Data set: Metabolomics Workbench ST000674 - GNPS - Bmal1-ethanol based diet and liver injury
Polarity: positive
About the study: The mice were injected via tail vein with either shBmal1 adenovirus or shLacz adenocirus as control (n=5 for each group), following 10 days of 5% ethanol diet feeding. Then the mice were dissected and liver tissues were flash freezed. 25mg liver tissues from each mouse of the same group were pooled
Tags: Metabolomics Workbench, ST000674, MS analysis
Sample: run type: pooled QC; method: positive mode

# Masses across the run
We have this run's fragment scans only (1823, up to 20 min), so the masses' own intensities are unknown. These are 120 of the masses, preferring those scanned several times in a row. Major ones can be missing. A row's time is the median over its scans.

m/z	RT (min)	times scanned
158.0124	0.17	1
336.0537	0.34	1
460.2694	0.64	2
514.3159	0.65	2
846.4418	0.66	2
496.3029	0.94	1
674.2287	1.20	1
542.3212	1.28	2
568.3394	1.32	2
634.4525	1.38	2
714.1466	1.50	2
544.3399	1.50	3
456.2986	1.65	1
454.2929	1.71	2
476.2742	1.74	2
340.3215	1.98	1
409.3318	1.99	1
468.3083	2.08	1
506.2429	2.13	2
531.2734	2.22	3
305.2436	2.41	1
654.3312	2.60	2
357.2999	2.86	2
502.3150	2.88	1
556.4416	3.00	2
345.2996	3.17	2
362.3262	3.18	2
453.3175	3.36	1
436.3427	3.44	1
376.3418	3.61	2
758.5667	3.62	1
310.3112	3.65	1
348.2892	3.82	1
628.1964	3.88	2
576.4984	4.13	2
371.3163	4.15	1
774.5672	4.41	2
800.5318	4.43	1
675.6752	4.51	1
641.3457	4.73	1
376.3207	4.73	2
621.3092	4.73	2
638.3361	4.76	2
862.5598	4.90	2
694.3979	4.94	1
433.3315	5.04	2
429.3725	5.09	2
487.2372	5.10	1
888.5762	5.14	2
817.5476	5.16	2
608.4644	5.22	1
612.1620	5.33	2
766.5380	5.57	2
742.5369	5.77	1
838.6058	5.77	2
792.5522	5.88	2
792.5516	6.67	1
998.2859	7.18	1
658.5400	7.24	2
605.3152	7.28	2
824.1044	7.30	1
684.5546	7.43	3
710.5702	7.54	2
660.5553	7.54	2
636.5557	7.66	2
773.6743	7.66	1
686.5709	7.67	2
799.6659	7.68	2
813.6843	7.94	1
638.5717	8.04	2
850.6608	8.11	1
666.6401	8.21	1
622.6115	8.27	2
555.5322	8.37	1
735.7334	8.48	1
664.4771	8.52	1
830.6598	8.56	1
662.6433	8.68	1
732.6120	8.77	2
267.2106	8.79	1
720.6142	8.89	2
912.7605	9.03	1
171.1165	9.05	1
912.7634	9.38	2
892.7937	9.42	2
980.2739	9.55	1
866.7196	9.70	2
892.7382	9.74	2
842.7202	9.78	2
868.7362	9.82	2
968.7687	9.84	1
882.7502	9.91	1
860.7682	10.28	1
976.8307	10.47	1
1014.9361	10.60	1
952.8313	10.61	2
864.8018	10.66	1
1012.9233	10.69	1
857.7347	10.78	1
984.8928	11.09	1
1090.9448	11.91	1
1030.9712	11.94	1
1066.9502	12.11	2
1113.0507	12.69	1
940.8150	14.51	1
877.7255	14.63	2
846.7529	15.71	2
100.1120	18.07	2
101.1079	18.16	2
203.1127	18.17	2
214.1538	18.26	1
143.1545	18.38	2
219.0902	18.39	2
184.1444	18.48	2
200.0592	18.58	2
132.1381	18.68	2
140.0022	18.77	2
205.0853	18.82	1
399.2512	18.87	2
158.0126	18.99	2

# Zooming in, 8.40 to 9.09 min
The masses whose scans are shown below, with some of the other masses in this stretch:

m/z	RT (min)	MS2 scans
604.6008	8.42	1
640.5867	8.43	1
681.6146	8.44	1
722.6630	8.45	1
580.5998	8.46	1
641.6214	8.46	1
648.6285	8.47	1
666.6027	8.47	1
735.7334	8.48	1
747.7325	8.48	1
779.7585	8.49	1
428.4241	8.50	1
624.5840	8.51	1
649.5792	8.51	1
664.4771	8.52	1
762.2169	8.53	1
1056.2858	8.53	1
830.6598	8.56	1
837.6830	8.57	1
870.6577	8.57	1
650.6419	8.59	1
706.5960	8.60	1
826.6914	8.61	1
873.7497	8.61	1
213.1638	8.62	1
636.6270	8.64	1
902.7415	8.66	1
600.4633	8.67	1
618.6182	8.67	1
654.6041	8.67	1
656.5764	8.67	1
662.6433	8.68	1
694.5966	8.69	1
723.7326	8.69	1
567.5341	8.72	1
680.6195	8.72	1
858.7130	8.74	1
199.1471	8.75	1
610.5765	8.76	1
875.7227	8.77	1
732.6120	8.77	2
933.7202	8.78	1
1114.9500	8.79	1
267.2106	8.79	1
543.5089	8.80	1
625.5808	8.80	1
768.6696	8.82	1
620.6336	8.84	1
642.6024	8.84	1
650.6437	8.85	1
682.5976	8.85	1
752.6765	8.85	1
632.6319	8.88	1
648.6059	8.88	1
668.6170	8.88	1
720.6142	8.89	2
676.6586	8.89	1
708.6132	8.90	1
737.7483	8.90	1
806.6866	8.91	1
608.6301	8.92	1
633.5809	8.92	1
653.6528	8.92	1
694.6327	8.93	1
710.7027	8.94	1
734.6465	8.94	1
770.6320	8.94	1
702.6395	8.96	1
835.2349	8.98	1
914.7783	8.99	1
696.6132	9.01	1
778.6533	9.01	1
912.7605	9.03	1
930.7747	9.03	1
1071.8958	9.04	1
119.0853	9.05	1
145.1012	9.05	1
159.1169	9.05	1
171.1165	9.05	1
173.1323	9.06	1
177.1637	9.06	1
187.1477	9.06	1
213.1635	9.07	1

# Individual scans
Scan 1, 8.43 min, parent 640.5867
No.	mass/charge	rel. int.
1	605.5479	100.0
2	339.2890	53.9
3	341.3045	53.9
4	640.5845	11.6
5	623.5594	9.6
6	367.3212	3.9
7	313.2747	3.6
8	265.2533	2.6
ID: DG 18:0_18:1, C39H74O5, [M+NH4]+; diacylglycerol by its class-specific fragments. Chain lengths come from the fragments; sn-positions and double-bond positions are open.
Assigned peaks: 640.5845 C39H78NO5+ precursor; 623.5594 C39H75O5+ loss of NH3; 605.5479 C39H73O4+ loss of H2O + NH3; 341.3045 C21H41O3+; 339.2890 C21H39O3+

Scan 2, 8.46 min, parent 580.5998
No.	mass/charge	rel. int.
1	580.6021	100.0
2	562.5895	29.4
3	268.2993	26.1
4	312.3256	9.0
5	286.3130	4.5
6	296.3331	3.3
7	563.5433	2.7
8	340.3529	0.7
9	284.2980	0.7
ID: Ion C38H78NO2+, likely [M+H]+ of C38H77NO2; structure open.
Candidates for C38H77NO2 [M+H]+, with the chance of each: N-[(2S,3R)-3-hydroxyoctadecan-2-yl]icosanamide, CCCCCCCCCCCCCCCCCCCC(=O)NC(C)C(O)CCCCCCCCCCCCCCC: 0.29; N-(1-hydroxyoctadecan-2-yl)icosanamide, CCCCCCCCCCCCCCCCCCCC(=O)NC(CO)CCCCCCCCCCCCCCCC: 0.10; none of these: 0.61
Assigned peaks: 580.6021 C38H78NO2+ precursor; 562.5895 C38H76NO+ loss of H2O; 312.3256 C20H42NO+; 296.3331 C20H42N+; 268.2993 C18H38N+

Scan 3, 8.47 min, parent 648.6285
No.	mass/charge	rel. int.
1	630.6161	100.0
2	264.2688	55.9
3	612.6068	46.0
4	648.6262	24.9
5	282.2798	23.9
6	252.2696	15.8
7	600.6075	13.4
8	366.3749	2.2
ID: Lipid: Cer 18:1;O2/24:1 (C42H81NO3, [M+H]+).
Assigned peaks: 648.6262 C42H82NO3+ precursor; 630.6161 C42H80NO2+ loss of H2O; 612.6068 C42H78NO+ loss of 2 H2O; 600.6075 C41H78NO+ loss of CH4O2; 282.2798 C18H36NO+; 264.2688 C18H34N+; 252.2696 C17H34N+

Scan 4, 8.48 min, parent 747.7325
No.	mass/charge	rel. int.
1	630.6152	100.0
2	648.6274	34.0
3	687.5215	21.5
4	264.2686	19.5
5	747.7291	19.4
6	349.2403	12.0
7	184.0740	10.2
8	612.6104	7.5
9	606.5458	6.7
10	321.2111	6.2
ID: A weak lead: Cer 48:3;O2, C48H91NO3, [M+NH4]+.
Assigned peaks: 747.7291 C48H95N2O3+ precursor; 648.6274 C42H82NO3+ loss of C6H13N; 630.6152 C42H80NO2+; 264.2686 C18H34N+

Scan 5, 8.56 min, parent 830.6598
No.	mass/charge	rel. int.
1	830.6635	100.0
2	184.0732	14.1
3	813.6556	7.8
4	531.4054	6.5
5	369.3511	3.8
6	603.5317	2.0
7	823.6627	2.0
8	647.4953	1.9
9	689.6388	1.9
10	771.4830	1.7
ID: Best ion formula, uncertain: C47H93NO8P+.
Assigned peaks: 830.6635 C47H93NO8P+ precursor; 603.5317 C39H71O4+; 369.3511 C27H45+; 184.0732 C5H15NO4P+

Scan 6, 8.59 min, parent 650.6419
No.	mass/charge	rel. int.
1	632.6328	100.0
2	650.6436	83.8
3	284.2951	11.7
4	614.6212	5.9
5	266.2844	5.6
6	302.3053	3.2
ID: The ion is C42H84NO3+. Class: Sphingolipids.
Assigned peaks: 650.6436 C42H84NO3+ precursor; 632.6328 C42H82NO2+ loss of H2O; 614.6212 C42H80NO+ loss of 2 H2O; 284.2951 C18H38NO+; 266.2844 C18H36N+

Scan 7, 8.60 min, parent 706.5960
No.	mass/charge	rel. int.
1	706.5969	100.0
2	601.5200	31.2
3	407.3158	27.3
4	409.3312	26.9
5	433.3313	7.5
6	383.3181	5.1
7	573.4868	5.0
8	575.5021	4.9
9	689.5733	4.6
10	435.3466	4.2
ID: triacylglycerol; TG 40:3; C43H76O6; [M+NH4]+. Sum composition; the individual chains are not resolved.
Assigned peaks: 706.5969 C43H80NO6+ precursor; 689.5733 C43H77O6+ loss of NH3; 601.5200 C39H69O4+; 575.5021 C37H67O4+; 573.4868 C37H65O4+; 435.3466 C27H47O4+; 433.3313 C27H45O4+; 409.3312 C25H45O4+; 407.3158 C25H43O4+

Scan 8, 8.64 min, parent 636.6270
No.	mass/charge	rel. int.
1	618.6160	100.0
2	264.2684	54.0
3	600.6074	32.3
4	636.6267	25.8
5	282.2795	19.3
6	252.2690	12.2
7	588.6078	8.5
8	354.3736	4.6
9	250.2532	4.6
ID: Level 3: Cer 18:1;O2/23:0 | C41H81NO3 | [M+H]+. Double-bond positions are not determined.
Assigned peaks: 636.6267 C41H82NO3+ precursor; 618.6160 C41H80NO2+ loss of H2O; 600.6074 C41H78NO+ loss of 2 H2O; 588.6078 C40H78NO+ loss of CH4O2; 354.3736 C23H48NO+; 282.2795 C18H36NO+; 264.2684 C18H34N+; 252.2690 C17H34N+; 250.2532 C17H32N+

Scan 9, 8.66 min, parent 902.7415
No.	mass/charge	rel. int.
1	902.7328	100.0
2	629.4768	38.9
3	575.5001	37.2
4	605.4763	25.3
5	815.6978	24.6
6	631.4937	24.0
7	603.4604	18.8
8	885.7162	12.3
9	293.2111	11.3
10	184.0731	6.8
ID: Precursor ion composition C55H100NO8+; no structure assigned.
Assigned peaks: 885.7162 C55H97O8+ loss of NH3; 815.6978 C51H93NO6+•; 631.4937 C39H67O6+; 629.4768 C39H65O6+; 605.4763 C37H65O6+; 603.4604 C37H63O6+; 575.5001 C37H67O4+; 293.2111 C18H29O3+

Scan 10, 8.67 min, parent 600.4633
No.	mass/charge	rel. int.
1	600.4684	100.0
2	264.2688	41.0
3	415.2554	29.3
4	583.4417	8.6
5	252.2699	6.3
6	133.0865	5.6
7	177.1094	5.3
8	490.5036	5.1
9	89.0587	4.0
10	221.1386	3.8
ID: Best ion formula, uncertain: C30H66NO10+.
Assigned peaks: 600.4684 C30H66NO10+ precursor; 583.4417 C30H63O10+ loss of NH3; 415.2554 C18H39O10+; 264.2688 C18H34N+; 252.2699 C17H34N+; 221.1386 C10H21O5+; 133.0865 C6H13O3+; 89.0587 C4H9O2+

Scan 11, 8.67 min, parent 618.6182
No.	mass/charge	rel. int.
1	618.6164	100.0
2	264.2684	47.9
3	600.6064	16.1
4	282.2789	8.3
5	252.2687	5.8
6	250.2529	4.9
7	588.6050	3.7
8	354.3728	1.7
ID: Appears at about the same time as scan 8, and together they fit one molecule, C41H81NO3, as [M+H]+ there and [M+H-H2O]+ here. That would make the ion C41H80NO2+.
Assigned peaks: 618.6164 C41H80NO2+ precursor; 600.6064 C41H78NO+ loss of H2O; 588.6050 C40H78NO+ loss of CH2O; 282.2789 C18H36NO+; 264.2684 C18H34N+; 252.2687 C17H34N+; 250.2529 C17H32N+

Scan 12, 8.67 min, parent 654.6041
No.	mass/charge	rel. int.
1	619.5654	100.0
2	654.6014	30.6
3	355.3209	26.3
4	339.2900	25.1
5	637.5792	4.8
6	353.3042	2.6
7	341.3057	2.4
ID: The fragments point to diacylglycerol: DG 18:1_19:0, C40H76O5, [M+NH4]+.
Assigned peaks: 654.6014 C40H80NO5+ precursor; 637.5792 C40H77O5+ loss of NH3; 619.5654 C40H75O4+ loss of H2O + NH3; 355.3209 C22H43O3+; 339.2900 C21H39O3+

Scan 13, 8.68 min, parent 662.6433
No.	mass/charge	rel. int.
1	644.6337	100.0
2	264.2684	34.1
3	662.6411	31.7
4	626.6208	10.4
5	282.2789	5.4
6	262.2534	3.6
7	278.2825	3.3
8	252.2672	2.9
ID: Cer 18:1;O2/25:1, C43H83NO3, [M+H]+; ceramide by its class-specific fragments.
Assigned peaks: 662.6411 C43H84NO3+ precursor; 644.6337 C43H82NO2+ loss of H2O; 626.6208 C43H80NO+ loss of 2 H2O; 282.2789 C18H36NO+; 264.2684 C18H34N+

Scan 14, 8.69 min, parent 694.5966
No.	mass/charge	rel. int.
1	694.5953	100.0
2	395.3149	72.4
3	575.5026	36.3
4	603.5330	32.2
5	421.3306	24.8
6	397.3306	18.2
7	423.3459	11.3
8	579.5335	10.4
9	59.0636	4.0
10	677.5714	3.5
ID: Ion C42H80NO6+, likely [M+NH4]+ of C42H76O6; structure open. Class: Glycerolipids.
Assigned peaks: 694.5953 C42H80NO6+ precursor; 677.5714 C42H77O6+ loss of NH3; 603.5330 C39H71O4+ loss of C3H9NO2; 579.5335 C37H71O4+; 575.5026 C37H67O4+; 423.3459 C26H47O4+; 421.3306 C26H45O4+; 397.3306 C24H45O4+; 395.3149 C24H43O4+

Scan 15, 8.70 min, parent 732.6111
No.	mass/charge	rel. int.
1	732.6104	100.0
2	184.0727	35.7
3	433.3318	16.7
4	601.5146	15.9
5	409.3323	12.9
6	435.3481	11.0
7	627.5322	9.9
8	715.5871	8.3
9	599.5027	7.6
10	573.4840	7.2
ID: [M+NH4]+ of TG 42:4, C45H78O6 (rule-based lipid annotation).
Assigned peaks: 732.6104 C45H82NO6+ precursor; 715.5871 C45H79O6+ loss of NH3; 627.5322 C41H71O4+; 599.5027 C39H67O4+; 435.3481 C27H47O4+; 433.3318 C27H45O4+; 409.3323 C25H45O4+

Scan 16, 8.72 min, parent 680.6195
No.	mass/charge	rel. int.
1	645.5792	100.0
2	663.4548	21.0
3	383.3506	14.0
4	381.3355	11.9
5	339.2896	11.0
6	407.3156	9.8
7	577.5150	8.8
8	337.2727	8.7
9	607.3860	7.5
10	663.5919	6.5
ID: Ion C42H82NO5+, likely [M+NH4]+ of C42H78O5; structure open. Class: Glycerolipids.
Assigned peaks: 663.5919 C42H79O5+ loss of NH3; 645.5792 C42H77O4+ loss of H2O + NH3; 383.3506 C24H47O3+; 381.3355 C24H45O3+; 339.2896 C21H39O3+; 337.2727 C21H37O3+

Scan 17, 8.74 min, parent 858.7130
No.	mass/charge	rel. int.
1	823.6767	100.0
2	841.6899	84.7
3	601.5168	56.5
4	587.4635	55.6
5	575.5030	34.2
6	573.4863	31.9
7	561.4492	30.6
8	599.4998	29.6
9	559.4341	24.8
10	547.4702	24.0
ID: Best ion formula, uncertain: C53H96NO7+.
Assigned peaks: 841.6899 C53H93O7+ loss of NH3; 823.6767 C53H91O6+ loss of H2O + NH3; 601.5168 C39H69O4+; 599.4998 C39H67O4+; 587.4635 C37H63O5+; 575.5030 C37H67O4+; 573.4863 C37H65O4+; 561.4492 C35H61O5+; 559.4341 C35H59O5+; 547.4702 C35H63O4+

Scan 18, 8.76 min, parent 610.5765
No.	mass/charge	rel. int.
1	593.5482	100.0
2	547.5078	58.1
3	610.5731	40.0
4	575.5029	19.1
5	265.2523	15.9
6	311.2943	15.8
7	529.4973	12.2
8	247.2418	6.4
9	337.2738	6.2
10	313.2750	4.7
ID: Ion C38H76NO4+, likely [M+NH4]+ of C38H72O4; structure open.
Candidates for C38H72O4 [M+NH4]+, with the chance of each: 2-[(Z)-octadec-9-enoyl]oxyicosanoic acid, CCCCCCCCC=CCCCCCCCC(=O)OC(CCCCCCCCCCCCCCCCCC)C(=O)O: 0.08; none of these: 0.92
Assigned peaks: 610.5731 C38H76NO4+ precursor; 593.5482 C38H73O4+ loss of NH3; 547.5078 C36H67O3+; 529.4973 C36H65O2+; 313.2750 C19H37O3+; 311.2943 C20H39O2+; 265.2523 C18H33O+; 247.2418 C18H31+

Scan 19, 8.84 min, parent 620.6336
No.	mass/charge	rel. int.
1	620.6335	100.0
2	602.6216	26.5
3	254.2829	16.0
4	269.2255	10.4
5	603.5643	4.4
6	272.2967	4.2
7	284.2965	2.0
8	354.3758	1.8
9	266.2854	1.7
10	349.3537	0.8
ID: The ion is C41H82NO2+.
Assigned peaks: 620.6335 C41H82NO2+ precursor; 602.6216 C41H80NO+ loss of H2O; 354.3758 C23H48NO+; 284.2965 C18H38NO+; 272.2967 C17H38NO+; 266.2854 C18H36N+; 254.2829 C17H36N+

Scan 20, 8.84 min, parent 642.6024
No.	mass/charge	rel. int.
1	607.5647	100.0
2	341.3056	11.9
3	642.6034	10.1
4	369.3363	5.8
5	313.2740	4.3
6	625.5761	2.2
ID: Best ion formula, uncertain: C39H80NO5+.
Assigned peaks: 642.6034 C39H80NO5+ precursor; 607.5647 C39H75O4+ loss of H2O + NH3; 369.3363 C23H45O3+; 341.3056 C21H41O3+; 313.2740 C19H37O3+

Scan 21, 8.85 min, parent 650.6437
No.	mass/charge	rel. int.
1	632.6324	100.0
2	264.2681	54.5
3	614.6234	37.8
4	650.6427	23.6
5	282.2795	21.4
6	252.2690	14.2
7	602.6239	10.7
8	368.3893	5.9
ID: Level 3: Cer 18:1;O2/24:0 | C42H83NO3 | [M+H]+. Double-bond positions are not determined.
Assigned peaks: 650.6427 C42H84NO3+ precursor; 632.6324 C42H82NO2+ loss of H2O; 614.6234 C42H80NO+ loss of 2 H2O; 602.6239 C41H80NO+ loss of CH4O2; 368.3893 C24H50NO+; 282.2795 C18H36NO+; 264.2681 C18H34N+; 252.2690 C17H34N+

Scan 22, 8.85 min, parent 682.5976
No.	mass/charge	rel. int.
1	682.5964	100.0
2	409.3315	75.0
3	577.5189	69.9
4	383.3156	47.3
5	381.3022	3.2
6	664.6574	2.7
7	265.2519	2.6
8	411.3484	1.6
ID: Ion C41H80NO6+, likely [M+NH4]+ of C41H76O6; structure open. Class: Glycerolipids.
Assigned peaks: 682.5964 C41H80NO6+ precursor; 577.5189 C37H69O4+; 409.3315 C25H45O4+; 383.3156 C23H43O4+; 381.3022 C23H41O4+

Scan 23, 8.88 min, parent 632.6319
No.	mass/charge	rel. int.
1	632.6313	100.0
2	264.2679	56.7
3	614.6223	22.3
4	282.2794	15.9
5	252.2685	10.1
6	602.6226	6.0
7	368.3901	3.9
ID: Elutes with scan 21, and the two masses fit one molecule, C42H83NO3, as [M+H]+ there and [M+H-H2O]+ here. The ion is then C42H82NO2+.
Assigned peaks: 632.6313 C42H82NO2+ precursor; 614.6223 C42H80NO+ loss of H2O; 602.6226 C41H80NO+ loss of CH2O; 368.3901 C24H50NO+; 282.2794 C18H36NO+; 264.2679 C18H34N+; 252.2685 C17H34N+

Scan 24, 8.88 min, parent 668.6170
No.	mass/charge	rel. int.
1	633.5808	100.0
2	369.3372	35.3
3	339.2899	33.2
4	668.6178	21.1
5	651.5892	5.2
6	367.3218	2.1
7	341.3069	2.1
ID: DG 18:1_20:0, C41H78O5, [M+NH4]+; diacylglycerol by its class-specific fragments. Chain lengths come from the fragments; sn-positions and double-bond positions are open.
Assigned peaks: 668.6178 C41H82NO5+ precursor; 651.5892 C41H79O5+ loss of NH3; 633.5808 C41H77O4+ loss of H2O + NH3; 369.3372 C23H45O3+; 339.2899 C21H39O3+

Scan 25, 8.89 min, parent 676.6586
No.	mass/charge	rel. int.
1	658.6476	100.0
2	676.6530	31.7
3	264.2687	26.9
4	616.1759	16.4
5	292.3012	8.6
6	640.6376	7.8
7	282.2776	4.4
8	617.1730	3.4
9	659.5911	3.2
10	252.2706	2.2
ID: A weak lead: Cer 44:2;O2, C44H85NO3, [M+H]+.
Assigned peaks: 676.6530 C44H86NO3+ precursor; 658.6476 C44H84NO2+ loss of H2O; 640.6376 C44H82NO+ loss of 2 H2O; 292.3012 C20H38N+; 282.2776 C18H36NO+; 264.2687 C18H34N+

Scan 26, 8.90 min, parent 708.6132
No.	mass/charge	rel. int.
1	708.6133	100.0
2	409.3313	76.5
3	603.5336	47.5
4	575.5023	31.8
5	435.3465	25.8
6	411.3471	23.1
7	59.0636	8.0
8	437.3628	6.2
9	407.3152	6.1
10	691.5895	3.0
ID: Level 3: TG 40:2 | C43H78O6 | [M+NH4]+. Sum composition; the individual chains are not resolved.
Assigned peaks: 708.6133 C43H82NO6+ precursor; 603.5336 C39H71O4+; 575.5023 C37H67O4+; 437.3628 C27H49O4+; 435.3465 C27H47O4+; 411.3471 C25H47O4+; 409.3313 C25H45O4+; 407.3152 C25H43O4+

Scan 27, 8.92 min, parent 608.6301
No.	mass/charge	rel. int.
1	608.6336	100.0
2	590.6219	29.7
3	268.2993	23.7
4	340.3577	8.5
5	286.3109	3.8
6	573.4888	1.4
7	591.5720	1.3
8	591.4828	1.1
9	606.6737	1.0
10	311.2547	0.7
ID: Ion C40H82NO2+, likely [M+H]+ of C40H81NO2; structure open. Class: Fatty Acyls.
Assigned peaks: 608.6336 C40H82NO2+ precursor; 590.6219 C40H80NO+ loss of H2O; 340.3577 C22H46NO+; 286.3109 C18H40NO+; 268.2993 C18H38N+

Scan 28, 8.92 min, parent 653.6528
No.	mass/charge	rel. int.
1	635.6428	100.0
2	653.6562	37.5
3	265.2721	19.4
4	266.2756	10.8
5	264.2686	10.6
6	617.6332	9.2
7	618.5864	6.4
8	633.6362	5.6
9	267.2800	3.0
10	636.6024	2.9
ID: Precursor loses H2O to 635.6428. Tentative formulas, best first: C41H85N2O3+ 0.92. The first would be C41H84N2O3 as [M+H]+. If C41H85N2O3+: peaks explained: 635.6428 C41H83N2O2+, 617.6332 C41H81N2O+, 264.2686 C18H34N+.

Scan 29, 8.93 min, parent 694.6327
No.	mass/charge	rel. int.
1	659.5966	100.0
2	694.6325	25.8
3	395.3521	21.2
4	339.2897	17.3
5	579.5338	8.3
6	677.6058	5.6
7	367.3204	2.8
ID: The fragments point to diacylglycerol: DG 18:1_22:1, C43H80O5, [M+NH4]+.
Assigned peaks: 694.6325 C43H84NO5+ precursor; 677.6058 C43H81O5+ loss of NH3; 659.5966 C43H79O4+ loss of H2O + NH3; 579.5338 C37H71O4+; 395.3521 C25H47O3+; 339.2897 C21H39O3+

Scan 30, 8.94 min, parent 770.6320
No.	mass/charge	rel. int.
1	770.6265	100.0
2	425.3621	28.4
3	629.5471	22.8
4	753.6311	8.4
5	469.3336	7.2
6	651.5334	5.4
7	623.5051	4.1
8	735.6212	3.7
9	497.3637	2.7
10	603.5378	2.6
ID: Formula only (level 4): ion C48H84NO6+; adduct uncertain.
Assigned peaks: 770.6265 C48H84NO6+ precursor; 753.6311 C48H83NO5+•; 735.6212 C48H81NO4+•; 651.5334 C43H71O4+; 629.5471 C41H73O4+; 623.5051 C41H67O4+; 497.3637 C32H49O4+; 469.3336 C30H45O4+; 425.3621 C26H49O4+

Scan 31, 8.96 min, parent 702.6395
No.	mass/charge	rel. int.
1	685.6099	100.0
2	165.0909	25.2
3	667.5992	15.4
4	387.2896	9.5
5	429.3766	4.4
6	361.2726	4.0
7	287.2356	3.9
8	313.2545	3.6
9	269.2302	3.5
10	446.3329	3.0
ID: Formula C45H80O4 ([M+NH4]+), rings plus double bonds: 6. No structure assigned.
Assigned peaks: 685.6099 C45H81O4+ loss of NH3; 667.5992 C45H79O3+ loss of H2O + NH3; 165.0909 C10H13O2+

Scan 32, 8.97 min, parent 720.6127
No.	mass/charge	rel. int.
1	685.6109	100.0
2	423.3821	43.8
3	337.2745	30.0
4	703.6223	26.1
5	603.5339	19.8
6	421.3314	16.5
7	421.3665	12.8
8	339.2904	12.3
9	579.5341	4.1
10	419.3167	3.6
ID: Best ion formula, uncertain: C44H82NO6+. Class: Glycerolipids. This scan alone may not settle the call.
Assigned peaks: 603.5339 C39H71O4+; 579.5341 C37H71O4+; 423.3821 C27H51O3+; 421.3665 C27H49O3+; 421.3314 C26H45O4+; 339.2904 C21H39O3+; 337.2745 C21H37O3+

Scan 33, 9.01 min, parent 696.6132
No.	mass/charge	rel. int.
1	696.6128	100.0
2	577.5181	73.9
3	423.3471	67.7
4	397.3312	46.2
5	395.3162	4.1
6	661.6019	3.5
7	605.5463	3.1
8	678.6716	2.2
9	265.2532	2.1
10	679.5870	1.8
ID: Ion C42H82NO6+, likely [M+NH4]+ of C42H78O6; structure open. Class: Glycerolipids.
Assigned peaks: 696.6128 C42H82NO6+ precursor; 577.5181 C37H69O4+; 423.3471 C26H47O4+; 397.3312 C24H45O4+; 395.3162 C24H43O4+

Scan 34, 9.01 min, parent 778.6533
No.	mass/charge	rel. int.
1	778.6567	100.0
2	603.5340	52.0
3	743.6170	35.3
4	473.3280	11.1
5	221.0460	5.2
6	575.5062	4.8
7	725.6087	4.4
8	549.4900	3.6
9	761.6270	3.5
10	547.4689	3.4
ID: Best ion formula, uncertain: C47H88NO7+. The call may need more than this one scan.
Assigned peaks: 778.6567 C47H88NO7+ precursor; 761.6270 C47H85O7+ loss of NH3; 743.6170 C47H83O6+ loss of H2O + NH3; 725.6087 C47H81O5+ loss of 2 H2O + NH3; 603.5340 C39H71O4+; 575.5062 C37H67O4+; 549.4900 C35H65O4+; 547.4689 C35H63O4+; 221.0460 C11H9O5+

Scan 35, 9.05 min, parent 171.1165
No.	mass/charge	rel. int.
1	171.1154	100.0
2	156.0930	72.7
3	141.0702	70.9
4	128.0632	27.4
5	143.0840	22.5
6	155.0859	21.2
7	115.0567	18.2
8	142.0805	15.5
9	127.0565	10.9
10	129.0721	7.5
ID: Tentative formulas, best first: C13H15+ 0.96. If C13H15+: peaks explained: 155.0859 C12H11+, 141.0702 C11H9+.

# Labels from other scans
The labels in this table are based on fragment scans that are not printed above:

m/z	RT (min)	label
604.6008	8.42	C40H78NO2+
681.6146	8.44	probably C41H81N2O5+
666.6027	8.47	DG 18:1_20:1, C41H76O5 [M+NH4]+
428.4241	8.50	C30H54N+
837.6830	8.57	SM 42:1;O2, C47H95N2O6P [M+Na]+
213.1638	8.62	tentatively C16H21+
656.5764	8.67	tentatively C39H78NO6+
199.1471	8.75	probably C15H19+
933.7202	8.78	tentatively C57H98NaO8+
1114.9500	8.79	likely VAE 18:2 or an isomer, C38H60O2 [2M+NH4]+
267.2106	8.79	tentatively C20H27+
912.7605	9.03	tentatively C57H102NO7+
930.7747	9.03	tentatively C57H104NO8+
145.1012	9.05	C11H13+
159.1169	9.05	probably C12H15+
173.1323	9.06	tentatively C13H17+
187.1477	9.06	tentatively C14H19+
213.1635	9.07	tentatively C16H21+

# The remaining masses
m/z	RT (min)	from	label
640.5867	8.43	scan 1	DG 18:0_18:1, C39H74O5 [M+NH4]+
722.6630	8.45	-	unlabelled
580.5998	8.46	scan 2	probably C38H77NO2 [M+H]+
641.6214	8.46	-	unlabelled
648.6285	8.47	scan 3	Cer 18:1;O2/24:1, C42H81NO3 [M+H]+
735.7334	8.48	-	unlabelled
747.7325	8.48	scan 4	tentatively Cer 48:3;O2, C48H91NO3 [M+NH4]+
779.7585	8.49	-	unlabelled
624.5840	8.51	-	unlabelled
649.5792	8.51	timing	probably [M+H]+ of the molecule that gives 666.6027 (DG 18:1_20:1)
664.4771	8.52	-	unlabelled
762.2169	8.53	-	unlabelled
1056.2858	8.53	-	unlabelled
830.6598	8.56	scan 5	tentatively C47H93NO8P+
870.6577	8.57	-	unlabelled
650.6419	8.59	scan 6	C42H84NO3+
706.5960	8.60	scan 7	TG 40:3, C43H76O6 [M+NH4]+
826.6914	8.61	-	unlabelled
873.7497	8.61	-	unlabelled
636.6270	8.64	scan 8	Cer 18:1;O2/23:0, C41H81NO3 [M+H]+
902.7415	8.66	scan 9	C55H100NO8+
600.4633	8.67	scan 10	tentatively C30H66NO10+
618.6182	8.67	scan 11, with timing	probably [M+H-H2O]+ of the molecule that gives 636.6270 (Cer 18:1;O2/23:0)
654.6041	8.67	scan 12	DG 18:1_19:0, C40H76O5 [M+NH4]+
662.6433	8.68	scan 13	Cer 18:1;O2/25:1, C43H83NO3 [M+H]+
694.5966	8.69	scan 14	probably C42H76O6 [M+NH4]+
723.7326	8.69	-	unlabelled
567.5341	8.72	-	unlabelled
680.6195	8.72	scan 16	probably C42H78O5 [M+NH4]+
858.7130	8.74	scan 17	tentatively C53H96NO7+
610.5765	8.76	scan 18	probably C38H72O4 [M+NH4]+
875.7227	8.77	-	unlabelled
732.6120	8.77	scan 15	TG 42:4, C45H78O6 [M+NH4]+
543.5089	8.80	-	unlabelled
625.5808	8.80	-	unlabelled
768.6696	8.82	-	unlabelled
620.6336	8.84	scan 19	C41H82NO2+
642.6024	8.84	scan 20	tentatively C39H80NO5+
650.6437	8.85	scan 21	Cer 18:1;O2/24:0, C42H83NO3 [M+H]+
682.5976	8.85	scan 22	probably C41H76O6 [M+NH4]+
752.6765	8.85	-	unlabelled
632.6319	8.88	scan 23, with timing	probably [M+H-H2O]+ of the molecule that gives 650.6437 (Cer 18:1;O2/24:0)
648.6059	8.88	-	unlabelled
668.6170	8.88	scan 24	DG 18:1_20:0, C41H78O5 [M+NH4]+
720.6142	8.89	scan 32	tentatively C44H82NO6+
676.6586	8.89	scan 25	tentatively Cer 44:2;O2, C44H85NO3 [M+H]+
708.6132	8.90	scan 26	TG 40:2, C43H78O6 [M+NH4]+
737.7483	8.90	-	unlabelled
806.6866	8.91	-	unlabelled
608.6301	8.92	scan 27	probably C40H81NO2 [M+H]+
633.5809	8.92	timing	probably [M+H-H2O]+ of the molecule that gives 668.6170 (DG 18:1_20:0)
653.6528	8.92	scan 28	unlabelled
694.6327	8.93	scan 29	DG 18:1_22:1, C43H80O5 [M+NH4]+
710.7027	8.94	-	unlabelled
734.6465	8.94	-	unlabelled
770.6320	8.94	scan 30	C48H84NO6+
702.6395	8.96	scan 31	probably C45H80O4 [M+NH4]+
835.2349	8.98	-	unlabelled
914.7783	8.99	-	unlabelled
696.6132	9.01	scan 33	probably C42H78O6 [M+NH4]+
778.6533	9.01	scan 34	tentatively C47H88NO7+
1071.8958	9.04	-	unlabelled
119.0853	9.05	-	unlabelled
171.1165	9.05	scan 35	unlabelled
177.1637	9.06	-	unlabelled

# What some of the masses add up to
- At 8.47 min, 2 masses probably come from one molecule, DG 18:1_20:1 (C41H76O5): 666.6027 [M+NH4]+ and 649.5792 [M+H]+.
- At 8.64 min, 2 masses probably come from one molecule, Cer 18:1;O2/23:0 (C41H81NO3): 636.6270 [M+H]+ and 618.6182 [M+H-H2O]+.
- At 8.85 min, 2 masses probably come from one molecule, Cer 18:1;O2/24:0 (C42H83NO3): 650.6437 [M+H]+ and 632.6319 [M+H-H2O]+.
- At 8.88 min, 2 masses probably come from one molecule, DG 18:1_20:0 (C41H78O5): 668.6170 [M+NH4]+ and 633.5809 [M+H-H2O]+.